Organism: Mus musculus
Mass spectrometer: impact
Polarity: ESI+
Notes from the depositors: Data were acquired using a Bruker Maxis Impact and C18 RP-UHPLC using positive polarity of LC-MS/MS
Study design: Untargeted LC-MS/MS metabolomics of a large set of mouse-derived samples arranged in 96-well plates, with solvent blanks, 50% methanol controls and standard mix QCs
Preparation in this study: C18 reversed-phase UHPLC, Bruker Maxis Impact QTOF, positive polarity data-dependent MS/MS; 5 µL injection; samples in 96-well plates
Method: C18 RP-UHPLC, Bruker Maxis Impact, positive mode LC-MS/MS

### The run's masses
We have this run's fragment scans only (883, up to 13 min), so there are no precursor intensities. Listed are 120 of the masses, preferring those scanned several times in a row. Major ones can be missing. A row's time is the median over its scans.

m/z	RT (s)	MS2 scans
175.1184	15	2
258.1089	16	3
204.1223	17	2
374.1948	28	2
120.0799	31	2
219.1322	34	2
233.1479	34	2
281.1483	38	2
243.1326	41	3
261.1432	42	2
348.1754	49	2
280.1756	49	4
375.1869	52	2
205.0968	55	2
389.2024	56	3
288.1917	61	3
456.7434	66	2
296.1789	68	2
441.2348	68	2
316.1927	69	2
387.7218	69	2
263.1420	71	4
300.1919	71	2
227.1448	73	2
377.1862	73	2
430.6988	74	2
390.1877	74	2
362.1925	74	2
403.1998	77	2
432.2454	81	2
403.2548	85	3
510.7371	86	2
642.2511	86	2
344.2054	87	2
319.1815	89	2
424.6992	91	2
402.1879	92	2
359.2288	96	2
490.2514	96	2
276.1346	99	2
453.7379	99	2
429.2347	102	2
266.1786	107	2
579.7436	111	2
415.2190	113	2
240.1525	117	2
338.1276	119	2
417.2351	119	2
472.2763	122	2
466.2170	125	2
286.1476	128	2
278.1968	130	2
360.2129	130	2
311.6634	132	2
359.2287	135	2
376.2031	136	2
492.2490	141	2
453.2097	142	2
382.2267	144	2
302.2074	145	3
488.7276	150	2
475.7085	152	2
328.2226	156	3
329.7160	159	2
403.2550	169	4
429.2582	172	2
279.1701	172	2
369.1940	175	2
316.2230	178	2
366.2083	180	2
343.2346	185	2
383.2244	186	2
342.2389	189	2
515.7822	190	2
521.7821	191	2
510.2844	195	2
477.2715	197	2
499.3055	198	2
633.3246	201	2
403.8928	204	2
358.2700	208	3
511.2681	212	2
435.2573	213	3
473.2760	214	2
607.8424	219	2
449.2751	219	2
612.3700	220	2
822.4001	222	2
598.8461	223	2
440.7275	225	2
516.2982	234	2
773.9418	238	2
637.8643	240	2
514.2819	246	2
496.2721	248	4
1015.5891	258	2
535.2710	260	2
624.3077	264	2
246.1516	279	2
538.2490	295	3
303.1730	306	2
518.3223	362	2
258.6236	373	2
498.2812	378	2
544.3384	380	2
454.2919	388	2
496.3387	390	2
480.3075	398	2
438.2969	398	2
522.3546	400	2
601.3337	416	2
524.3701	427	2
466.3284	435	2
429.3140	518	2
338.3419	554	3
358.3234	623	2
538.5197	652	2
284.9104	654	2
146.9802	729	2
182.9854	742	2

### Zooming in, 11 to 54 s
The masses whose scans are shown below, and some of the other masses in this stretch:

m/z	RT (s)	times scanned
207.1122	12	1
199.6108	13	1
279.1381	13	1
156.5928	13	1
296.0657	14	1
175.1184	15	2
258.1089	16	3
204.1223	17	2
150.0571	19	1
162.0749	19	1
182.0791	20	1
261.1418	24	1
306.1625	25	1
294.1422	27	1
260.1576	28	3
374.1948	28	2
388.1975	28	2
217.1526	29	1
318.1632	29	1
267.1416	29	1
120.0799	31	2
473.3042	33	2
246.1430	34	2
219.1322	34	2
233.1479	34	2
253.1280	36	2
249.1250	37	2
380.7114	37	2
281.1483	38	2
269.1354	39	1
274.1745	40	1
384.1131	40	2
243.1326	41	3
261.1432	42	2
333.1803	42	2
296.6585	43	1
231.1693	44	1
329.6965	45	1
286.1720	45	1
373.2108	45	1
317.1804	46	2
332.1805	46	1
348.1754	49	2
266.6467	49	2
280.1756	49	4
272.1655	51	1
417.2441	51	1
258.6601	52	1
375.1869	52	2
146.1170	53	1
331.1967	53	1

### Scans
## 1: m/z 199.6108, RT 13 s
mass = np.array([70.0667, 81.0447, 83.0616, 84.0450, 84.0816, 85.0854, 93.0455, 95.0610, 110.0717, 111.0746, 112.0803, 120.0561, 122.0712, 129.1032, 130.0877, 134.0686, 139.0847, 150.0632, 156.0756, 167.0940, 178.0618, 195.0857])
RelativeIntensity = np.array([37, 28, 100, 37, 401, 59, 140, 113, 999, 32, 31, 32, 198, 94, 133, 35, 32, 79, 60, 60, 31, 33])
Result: Formula: undetermined. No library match.

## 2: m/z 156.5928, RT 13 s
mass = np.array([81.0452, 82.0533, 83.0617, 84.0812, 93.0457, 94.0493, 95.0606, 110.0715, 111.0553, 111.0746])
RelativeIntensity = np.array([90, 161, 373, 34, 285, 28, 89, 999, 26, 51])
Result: Formula: undetermined. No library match.

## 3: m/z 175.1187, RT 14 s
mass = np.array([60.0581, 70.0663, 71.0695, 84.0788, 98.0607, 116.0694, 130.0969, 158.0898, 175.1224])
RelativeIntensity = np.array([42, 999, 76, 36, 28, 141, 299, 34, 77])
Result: Likely Arginine, NC(N)=NCCCC(N)C(=O)O (C6H14N4O2, [M+H]+).

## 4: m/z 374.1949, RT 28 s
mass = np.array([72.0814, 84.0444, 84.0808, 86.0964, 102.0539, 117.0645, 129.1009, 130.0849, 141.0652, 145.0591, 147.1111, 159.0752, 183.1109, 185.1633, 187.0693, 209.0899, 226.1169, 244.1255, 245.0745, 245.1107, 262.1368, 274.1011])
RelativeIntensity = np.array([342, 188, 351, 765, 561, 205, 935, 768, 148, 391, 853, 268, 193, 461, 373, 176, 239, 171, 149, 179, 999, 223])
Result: By mass alone: 141.0652 C6H9N2O2+, 86.0964 C5H12N+, 84.0808 C5H10N+, 84.0444 C4H6NO+, 72.0814 C4H10N+. Possible markers: 86.0964 (leucine or isoleucine immonium), 84.0808 (lysine or pipecolate immonium), 84.0444 (glutamate or glutamine fragment). Formula: undetermined. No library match.

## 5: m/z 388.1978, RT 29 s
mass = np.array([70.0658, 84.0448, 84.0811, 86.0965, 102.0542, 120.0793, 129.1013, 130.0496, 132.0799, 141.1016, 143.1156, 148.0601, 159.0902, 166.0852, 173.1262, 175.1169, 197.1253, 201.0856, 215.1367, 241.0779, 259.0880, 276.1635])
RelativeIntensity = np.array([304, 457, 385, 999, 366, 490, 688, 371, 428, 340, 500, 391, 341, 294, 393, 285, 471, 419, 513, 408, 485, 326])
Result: By mass alone: 132.0799 C9H10N+, 130.0496 C5H8NO3+, 102.0542 C4H8NO2+, 86.0965 C5H12N+, 84.0811 C5H10N+, 84.0448 C4H6NO+, 70.0658 C4H8N+. Possible markers: 86.0965 (leucine or isoleucine immonium), 84.0811 (lysine or pipecolate immonium), 84.0448 (glutamate or glutamine fragment). Formula: undetermined. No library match.

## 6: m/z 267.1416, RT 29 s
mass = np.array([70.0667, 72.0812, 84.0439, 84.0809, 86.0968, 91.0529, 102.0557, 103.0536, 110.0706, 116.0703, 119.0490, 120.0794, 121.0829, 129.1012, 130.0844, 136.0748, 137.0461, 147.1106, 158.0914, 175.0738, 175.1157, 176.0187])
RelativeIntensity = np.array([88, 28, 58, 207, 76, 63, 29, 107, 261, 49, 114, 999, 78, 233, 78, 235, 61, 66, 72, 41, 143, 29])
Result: By mass alone: 158.0914 C6H12N3O2+, 110.0706 C5H8N3+, 103.0536 C8H7+, 86.0968 C5H12N+, 84.0809 C5H10N+, 84.0439 C4H6NO+. Possible markers: 110.0706 (histidine immonium), 84.0809 (lysine or pipecolate immonium). Formula: undetermined. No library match.

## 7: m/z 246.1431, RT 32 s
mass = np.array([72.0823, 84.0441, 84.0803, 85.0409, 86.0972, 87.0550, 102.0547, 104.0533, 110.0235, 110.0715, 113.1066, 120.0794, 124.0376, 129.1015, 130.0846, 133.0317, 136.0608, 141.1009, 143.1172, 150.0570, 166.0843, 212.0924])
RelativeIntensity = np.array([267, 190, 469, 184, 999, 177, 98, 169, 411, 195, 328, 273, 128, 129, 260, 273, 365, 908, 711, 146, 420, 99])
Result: Ion C10H20N3O4+, likely [M+H]+ of C10H19N3O4; structure open. Confidence 0.84. Class: Carboxylic acids and derivatives. A better scan would help confirm this.
Structure candidates for C10H19N3O4 [M+H]+, most likely first: Asn-Leu, CC(C)CC(NC(=O)C(N)CC(N)=O)C(=O)O: 45% | other: 55%
Fragment ions: 84.0441 C4H6NO+ | 84.0803 C5H10N+ | 86.0972 C5H12N+ | 87.0550 C3H7N2O+ | 102.0547 C4H8NO2+ | 110.0235 C5H4NO2+ | 110.0715 C5H8N3+ | 113.1066 C6H13N2+ | 136.0608 C4H10NO4+ | 143.1172 C7H15N2O+

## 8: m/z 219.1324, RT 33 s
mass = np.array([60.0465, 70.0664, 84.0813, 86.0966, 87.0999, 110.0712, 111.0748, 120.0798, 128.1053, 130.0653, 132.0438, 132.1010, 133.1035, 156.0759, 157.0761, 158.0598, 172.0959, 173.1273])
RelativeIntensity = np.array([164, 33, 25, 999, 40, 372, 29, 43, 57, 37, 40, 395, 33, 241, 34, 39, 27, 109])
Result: Tentative composition C9H19N2O4+. Confidence 0.66. Class: Carboxylic acids and derivatives.
Fragment ions: 86.0966 C5H12N+ | 132.1010 C6H14NO2+ (loss of C3H5NO2) | 173.1273 C8H17N2O2+ (loss of CH2O2)

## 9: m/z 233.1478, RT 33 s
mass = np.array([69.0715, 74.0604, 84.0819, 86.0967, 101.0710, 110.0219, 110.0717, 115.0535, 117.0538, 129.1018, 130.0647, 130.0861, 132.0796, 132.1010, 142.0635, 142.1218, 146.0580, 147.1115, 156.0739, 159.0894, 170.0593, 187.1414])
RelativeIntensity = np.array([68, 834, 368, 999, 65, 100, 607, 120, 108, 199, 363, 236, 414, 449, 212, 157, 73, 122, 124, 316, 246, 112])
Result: Ion C10H21N2O4+, likely [M+H]+ of C10H20N2O4; structure open. Confidence 0.74. Class: Carboxylic acids and derivatives. A better scan would help confirm this.
Fragment ions: 74.0604 C3H8NO+ | 86.0967 C5H12N+ | 101.0710 C4H9N2O+ | 115.0535 C9H7+ | 117.0538 C5H9O3+ | 130.0647 C9H8N+ | 130.0861 C6H12NO2+ | 132.1010 C6H14NO2+ | 142.1218 C8H16NO+ (loss of C2H5NO3)

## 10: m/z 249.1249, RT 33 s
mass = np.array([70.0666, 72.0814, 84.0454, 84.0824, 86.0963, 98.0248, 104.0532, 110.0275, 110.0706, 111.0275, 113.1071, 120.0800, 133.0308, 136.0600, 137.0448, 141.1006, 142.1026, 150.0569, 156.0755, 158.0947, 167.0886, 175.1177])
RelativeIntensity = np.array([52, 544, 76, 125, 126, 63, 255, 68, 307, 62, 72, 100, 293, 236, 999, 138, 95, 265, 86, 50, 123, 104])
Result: Tentative composition C10H21N2O3S+. A better scan would help confirm this. Much of the strong signal is not assigned to this ion.

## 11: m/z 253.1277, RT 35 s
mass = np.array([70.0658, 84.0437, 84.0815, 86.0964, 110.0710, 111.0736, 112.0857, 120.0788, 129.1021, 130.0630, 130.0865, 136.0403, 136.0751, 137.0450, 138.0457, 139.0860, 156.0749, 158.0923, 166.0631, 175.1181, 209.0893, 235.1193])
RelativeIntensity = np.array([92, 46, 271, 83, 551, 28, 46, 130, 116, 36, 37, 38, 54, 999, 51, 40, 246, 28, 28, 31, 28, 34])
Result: Tentatively Pro-His, O=C(O)C(Cc1cnc[nH]1)NC(=O)C1CCCN1 or a related isomer (C11H16N4O3, [M+H]+). A better scan would help confirm this. Confidence 0.55.
Fragment ions: 70.0658 C4H8N+ | 84.0437 C4H6NO+ | 84.0815 C5H10N+ | 86.0964 C5H12N+ | 110.0710 C5H8N3+ | 136.0751 C8H10NO+ | 137.0450 C5H5N4O+ | 139.0860 C7H11N2O+

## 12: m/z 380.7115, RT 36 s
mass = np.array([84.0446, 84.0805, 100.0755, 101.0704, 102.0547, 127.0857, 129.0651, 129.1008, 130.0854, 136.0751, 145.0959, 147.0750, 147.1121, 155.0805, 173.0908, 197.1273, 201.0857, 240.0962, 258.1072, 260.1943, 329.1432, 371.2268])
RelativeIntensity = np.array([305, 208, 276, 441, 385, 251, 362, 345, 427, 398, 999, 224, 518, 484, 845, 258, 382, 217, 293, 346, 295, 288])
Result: By mass alone: 147.1121 C6H15N2O2+, 129.0651 C5H9N2O2+, 102.0547 C4H8NO2+, 101.0704 C4H9N2O+, 84.0805 C5H10N+, 84.0446 C4H6NO+. Possible markers: 84.0805 (lysine or pipecolate immonium), 84.0446 (glutamate or glutamine fragment). Formula: undetermined. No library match.

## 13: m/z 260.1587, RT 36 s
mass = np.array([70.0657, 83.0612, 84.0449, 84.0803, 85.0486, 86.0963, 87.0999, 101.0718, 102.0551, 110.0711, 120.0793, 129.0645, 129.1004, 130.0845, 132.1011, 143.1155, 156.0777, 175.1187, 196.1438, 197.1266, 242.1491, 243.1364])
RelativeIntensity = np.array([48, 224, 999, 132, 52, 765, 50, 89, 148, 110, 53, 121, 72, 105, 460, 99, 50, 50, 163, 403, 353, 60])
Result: Tentatively Gln-Leu, CC(C)CC(NC(=O)C(N)CCC(N)=O)C(=O)O or a related isomer (C11H21N3O4, [M+H]+). Confidence 0.53. Class: Carboxylic acids and derivatives.
Fragment ions: 70.0657 C4H8N+ | 83.0612 C4H7N2+ | 84.0449 C4H6NO+ | 84.0803 C5H10N+ | 86.0963 C5H12N+ | 101.0718 C4H9N2O+ | 102.0551 C4H8NO2+ | 110.0711 C5H8N3+ | 132.1011 C6H14NO2+ | 196.1438 C10H18N3O+ (loss of CH2O2 + H2O) | 242.1491 C11H20N3O3+ (loss of H2O)

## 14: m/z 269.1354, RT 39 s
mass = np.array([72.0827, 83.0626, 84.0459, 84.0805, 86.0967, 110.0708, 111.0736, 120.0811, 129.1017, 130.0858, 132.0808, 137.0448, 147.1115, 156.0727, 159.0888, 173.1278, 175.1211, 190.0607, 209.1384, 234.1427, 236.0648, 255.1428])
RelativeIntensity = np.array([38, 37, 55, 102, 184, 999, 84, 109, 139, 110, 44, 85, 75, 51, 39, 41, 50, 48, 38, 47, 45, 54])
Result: By mass alone: 110.0708 C5H8N3+, 84.0805 C5H10N+. Possible markers: 110.0708 (histidine immonium). Formula candidates: C10H17N6O3+, score 0.12. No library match.

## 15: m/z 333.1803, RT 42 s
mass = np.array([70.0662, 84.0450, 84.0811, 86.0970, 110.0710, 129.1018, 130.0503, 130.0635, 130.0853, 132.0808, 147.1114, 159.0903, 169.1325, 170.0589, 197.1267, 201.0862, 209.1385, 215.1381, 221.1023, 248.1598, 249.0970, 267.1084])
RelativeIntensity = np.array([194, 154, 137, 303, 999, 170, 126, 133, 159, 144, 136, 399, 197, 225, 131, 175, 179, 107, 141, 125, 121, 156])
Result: By mass alone: 132.0808 C9H10N+, 130.0503 C5H8NO3+, 110.0710 C5H8N3+, 86.0970 C5H12N+, 84.0811 C5H10N+, 84.0450 C4H6NO+. Possible markers: 110.0710 (histidine immonium), 86.0970 (leucine or isoleucine immonium), 84.0450 (glutamate or glutamine fragment). Formula: undetermined. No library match.

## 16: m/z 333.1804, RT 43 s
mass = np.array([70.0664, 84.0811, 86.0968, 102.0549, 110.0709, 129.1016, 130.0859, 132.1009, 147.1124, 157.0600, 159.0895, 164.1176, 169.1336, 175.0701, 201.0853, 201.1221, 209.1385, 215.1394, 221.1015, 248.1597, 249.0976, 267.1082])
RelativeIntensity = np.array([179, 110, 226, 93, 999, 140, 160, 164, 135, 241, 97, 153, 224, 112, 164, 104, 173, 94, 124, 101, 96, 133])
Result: By mass alone: 169.1336 C9H17N2O+, 164.1176 C9H14N3+, 157.0600 C6H9N2O3+, 147.1124 C6H15N2O2+, 110.0709 C5H8N3+, 102.0549 C4H8NO2+, 86.0968 C5H12N+, 84.0811 C5H10N+. Possible markers: 110.0709 (histidine immonium), 86.0968 (leucine or isoleucine immonium). Formula: undetermined. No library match.

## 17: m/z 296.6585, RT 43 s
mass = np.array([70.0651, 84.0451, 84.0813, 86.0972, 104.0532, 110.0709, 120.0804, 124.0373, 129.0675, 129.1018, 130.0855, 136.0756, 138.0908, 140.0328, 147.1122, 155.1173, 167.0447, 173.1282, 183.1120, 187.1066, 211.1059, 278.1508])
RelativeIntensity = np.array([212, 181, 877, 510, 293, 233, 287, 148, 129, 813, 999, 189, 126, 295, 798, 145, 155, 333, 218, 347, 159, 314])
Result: By mass alone: 84.0813 C5H10N+, 84.0451 C4H6NO+, 70.0651 C4H8N+. Possible markers: 84.0813 (lysine or pipecolate immonium), 84.0451 (glutamate or glutamine fragment), 70.0651 (proline immonium). Formula: undetermined. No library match.

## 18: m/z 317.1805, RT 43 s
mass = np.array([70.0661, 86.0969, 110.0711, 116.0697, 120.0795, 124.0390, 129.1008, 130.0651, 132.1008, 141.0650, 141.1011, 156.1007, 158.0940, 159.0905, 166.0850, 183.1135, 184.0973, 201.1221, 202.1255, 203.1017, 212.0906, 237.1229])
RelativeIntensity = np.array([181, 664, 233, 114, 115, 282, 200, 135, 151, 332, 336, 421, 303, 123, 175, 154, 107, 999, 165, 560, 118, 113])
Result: Ion C13H25N4O5+, likely [M+H]+ of C13H24N4O5; structure open. Confidence 0.85.
Structure candidates for C13H24N4O5 [M+H]+, most likely first: Asn-Ala-Ile, CCC(C)C(NC(=O)C(C)NC(=O)C(N)CC(N)=O)C(=O)O: 6% | Asn-Ala-Leu, CC(C)CC(NC(=O)C(C)NC(=O)C(N)CC(N)=O)C(=O)O: 4% | other: 90%
Fragment ions: 86.0969 C5H12N+ | 110.0711 C5H8N3+ | 116.0697 C5H10NO2+ | 124.0390 C6H6NO2+ | 130.0651 C9H8N+ | 141.0650 C6H9N2O2+ | 141.1011 C7H13N2O+ | 159.0905 C10H11N2+ | 166.0850 C7H10N4O+• | 183.1135 C9H15N2O2+ | 184.0973 C9H14NO3+ | 201.1221 C9H17N2O3+ | 203.1017 C8H15N2O4+ | 212.0906 C10H14NO4+ | 237.1229 C12H17N2O3+

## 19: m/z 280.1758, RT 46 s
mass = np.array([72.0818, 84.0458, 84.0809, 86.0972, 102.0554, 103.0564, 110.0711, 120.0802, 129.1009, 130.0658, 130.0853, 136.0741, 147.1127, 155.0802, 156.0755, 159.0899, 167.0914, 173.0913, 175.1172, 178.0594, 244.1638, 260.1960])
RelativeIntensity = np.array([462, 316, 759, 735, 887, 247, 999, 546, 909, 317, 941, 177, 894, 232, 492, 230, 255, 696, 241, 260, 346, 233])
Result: By mass alone: 147.1127 C6H15N2O2+, 110.0711 C5H8N3+, 102.0554 C4H8NO2+, 86.0972 C5H12N+, 84.0809 C5H10N+. Possible markers: 110.0711 (histidine immonium), 86.0972 (leucine or isoleucine immonium), 84.0809 (lysine or pipecolate immonium). Formula candidates: C13H22N5O2+, score 0.20. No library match.

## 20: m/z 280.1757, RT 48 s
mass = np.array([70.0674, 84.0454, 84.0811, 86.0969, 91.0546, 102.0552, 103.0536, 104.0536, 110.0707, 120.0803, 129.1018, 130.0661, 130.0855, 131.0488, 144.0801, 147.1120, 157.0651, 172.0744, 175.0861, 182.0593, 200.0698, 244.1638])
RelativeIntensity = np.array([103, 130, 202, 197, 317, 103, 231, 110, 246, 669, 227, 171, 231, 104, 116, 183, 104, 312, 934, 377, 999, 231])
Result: By mass alone: 147.1120 C6H15N2O2+, 110.0707 C5H8N3+, 102.0552 C4H8NO2+, 86.0969 C5H12N+, 84.0811 C5H10N+. Possible markers: 110.0707 (histidine immonium), 86.0969 (leucine or isoleucine immonium), 84.0811 (lysine or pipecolate immonium). Formula candidates: C13H22N5O2+, score 0.08. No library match.

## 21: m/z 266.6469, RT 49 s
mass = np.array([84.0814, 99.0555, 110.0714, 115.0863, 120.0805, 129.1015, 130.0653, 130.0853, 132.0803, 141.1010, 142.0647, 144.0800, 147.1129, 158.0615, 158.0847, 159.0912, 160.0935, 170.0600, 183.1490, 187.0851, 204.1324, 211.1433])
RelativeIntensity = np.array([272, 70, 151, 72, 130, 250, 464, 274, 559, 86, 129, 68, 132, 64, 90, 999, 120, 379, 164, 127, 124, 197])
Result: Formula: undetermined. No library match.

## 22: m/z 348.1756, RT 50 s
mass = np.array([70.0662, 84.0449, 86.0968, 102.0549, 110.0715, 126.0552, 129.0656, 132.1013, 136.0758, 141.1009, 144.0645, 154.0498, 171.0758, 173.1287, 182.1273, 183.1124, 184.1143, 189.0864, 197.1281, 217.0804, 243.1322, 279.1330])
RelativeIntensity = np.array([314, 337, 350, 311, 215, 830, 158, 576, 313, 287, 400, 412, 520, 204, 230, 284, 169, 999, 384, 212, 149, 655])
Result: Ion C14H26N3O7+, likely [M+H]+ of C14H25N3O7; structure open. Confidence 0.97.
Structure candidates for C14H25N3O7 [M+H]+, most likely first: Ser-Glu-Leu, CC(C)CC(NC(=O)C(CCC(=O)O)NC(=O)C(N)CO)C(=O)O: 12% | Ser-Glu-Ile, CCC(C)C(NC(=O)C(CCC(=O)O)NC(=O)C(N)CO)C(=O)O: 10% | other: 78%
Fragment ions: 84.0449 C4H6NO+ | 86.0968 C5H12N+ | 102.0549 C4H8NO2+ | 110.0715 C5H8N3+ | 126.0552 C6H8NO2+ | 129.0656 C5H9N2O2+ | 132.1013 C6H14NO2+ | 136.0758 C8H10NO+ | 144.0645 C6H10NO3+ | 154.0498 C7H8NO3+ | 171.0758 C7H11N2O3+ | 173.1287 C8H17N2O2+ | 183.1124 C9H15N2O2+ | 189.0864 C7H13N2O4+ | 197.1281 C10H17N2O2+

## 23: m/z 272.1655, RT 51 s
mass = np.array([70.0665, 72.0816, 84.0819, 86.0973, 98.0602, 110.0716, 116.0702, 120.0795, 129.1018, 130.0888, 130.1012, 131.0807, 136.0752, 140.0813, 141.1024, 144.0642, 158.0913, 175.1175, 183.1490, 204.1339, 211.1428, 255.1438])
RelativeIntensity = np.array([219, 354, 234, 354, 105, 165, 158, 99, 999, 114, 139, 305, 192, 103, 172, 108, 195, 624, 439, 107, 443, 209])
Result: By mass alone: 116.0702 C5H10NO2+, 98.0602 C5H8NO+. Formula: undetermined. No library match.

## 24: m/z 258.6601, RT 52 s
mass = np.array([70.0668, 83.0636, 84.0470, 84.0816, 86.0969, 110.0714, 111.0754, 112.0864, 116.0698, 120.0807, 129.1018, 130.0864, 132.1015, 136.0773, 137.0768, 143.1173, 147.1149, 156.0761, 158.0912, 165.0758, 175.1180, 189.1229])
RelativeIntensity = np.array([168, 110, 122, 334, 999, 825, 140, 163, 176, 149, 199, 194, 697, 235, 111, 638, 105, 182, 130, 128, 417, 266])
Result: Formula: undetermined. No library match.

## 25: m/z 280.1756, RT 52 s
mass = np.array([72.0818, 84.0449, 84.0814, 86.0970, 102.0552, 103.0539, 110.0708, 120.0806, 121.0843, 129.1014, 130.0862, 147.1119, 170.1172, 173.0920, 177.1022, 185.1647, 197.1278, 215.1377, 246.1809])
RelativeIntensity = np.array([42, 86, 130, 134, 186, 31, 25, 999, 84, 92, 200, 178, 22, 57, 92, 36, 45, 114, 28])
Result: By mass alone: 147.1119 C6H15N2O2+, 130.0862 C6H12NO2+, 102.0552 C4H8NO2+, 86.0970 C5H12N+, 84.0814 C5H10N+. Formula candidates: C12H26NO6+, score 0.27; C13H22N5O2+, score 0.14. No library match.

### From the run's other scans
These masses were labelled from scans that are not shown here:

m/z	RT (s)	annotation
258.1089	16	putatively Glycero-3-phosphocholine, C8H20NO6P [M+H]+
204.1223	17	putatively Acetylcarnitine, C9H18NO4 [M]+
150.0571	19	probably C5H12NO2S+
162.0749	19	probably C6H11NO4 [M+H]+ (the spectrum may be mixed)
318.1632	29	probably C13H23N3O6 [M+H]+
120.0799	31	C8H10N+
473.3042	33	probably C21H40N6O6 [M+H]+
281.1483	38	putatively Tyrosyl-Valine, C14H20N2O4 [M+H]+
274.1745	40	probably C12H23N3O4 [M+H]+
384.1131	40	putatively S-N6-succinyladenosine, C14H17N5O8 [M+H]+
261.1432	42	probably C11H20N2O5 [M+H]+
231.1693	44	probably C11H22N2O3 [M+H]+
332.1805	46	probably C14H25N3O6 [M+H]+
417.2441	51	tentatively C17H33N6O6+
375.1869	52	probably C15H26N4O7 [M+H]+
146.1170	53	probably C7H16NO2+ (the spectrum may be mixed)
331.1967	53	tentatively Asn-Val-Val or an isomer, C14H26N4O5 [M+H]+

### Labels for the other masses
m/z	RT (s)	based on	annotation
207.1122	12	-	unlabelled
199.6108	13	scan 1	unlabelled
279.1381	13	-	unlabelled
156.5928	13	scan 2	unlabelled
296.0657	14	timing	probably [M+K]+ of the molecule that gives 258.1089 (putatively Glycero-3-phosphocholine)
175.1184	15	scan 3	likely Arginine, C6H14N4O2 [M+H]+
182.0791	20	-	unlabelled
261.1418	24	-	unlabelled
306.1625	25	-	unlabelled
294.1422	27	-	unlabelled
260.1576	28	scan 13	tentatively Gln-Leu or an isomer, C11H21N3O4 [M+H]+
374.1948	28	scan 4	unlabelled
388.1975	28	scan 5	unlabelled
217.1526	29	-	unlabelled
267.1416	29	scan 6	unlabelled
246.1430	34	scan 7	probably C10H19N3O4 [M+H]+
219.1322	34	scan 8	tentatively C9H19N2O4+
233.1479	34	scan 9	probably C10H20N2O4 [M+H]+
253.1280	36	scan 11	tentatively Pro-His or an isomer, C11H16N4O3 [M+H]+
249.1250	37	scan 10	tentatively C10H21N2O3S+ (the spectrum may be mixed)
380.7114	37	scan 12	unlabelled
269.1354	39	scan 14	unlabelled
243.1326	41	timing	probably [M+H-H2O]+ of the molecule that gives 261.1432 (C11H20N2O5)
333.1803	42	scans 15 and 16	unlabelled
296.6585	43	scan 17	unlabelled
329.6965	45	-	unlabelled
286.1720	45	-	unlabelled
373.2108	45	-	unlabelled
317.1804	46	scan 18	probably C13H24N4O5 [M+H]+
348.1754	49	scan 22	probably C14H25N3O7 [M+H]+
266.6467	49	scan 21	unlabelled
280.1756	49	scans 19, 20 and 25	unlabelled
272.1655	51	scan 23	unlabelled
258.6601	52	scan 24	unlabelled

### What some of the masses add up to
- At 16 s, 2 masses probably come from one molecule, putatively Glycero-3-phosphocholine (C8H20NO6P): 258.1089 [M+H]+ and 296.0657 [M+K]+.
- At 42 s, 2 masses probably come from one molecule, C11H20N2O5: 261.1432 [M+H]+ and 243.1326 [M+H-H2O]+.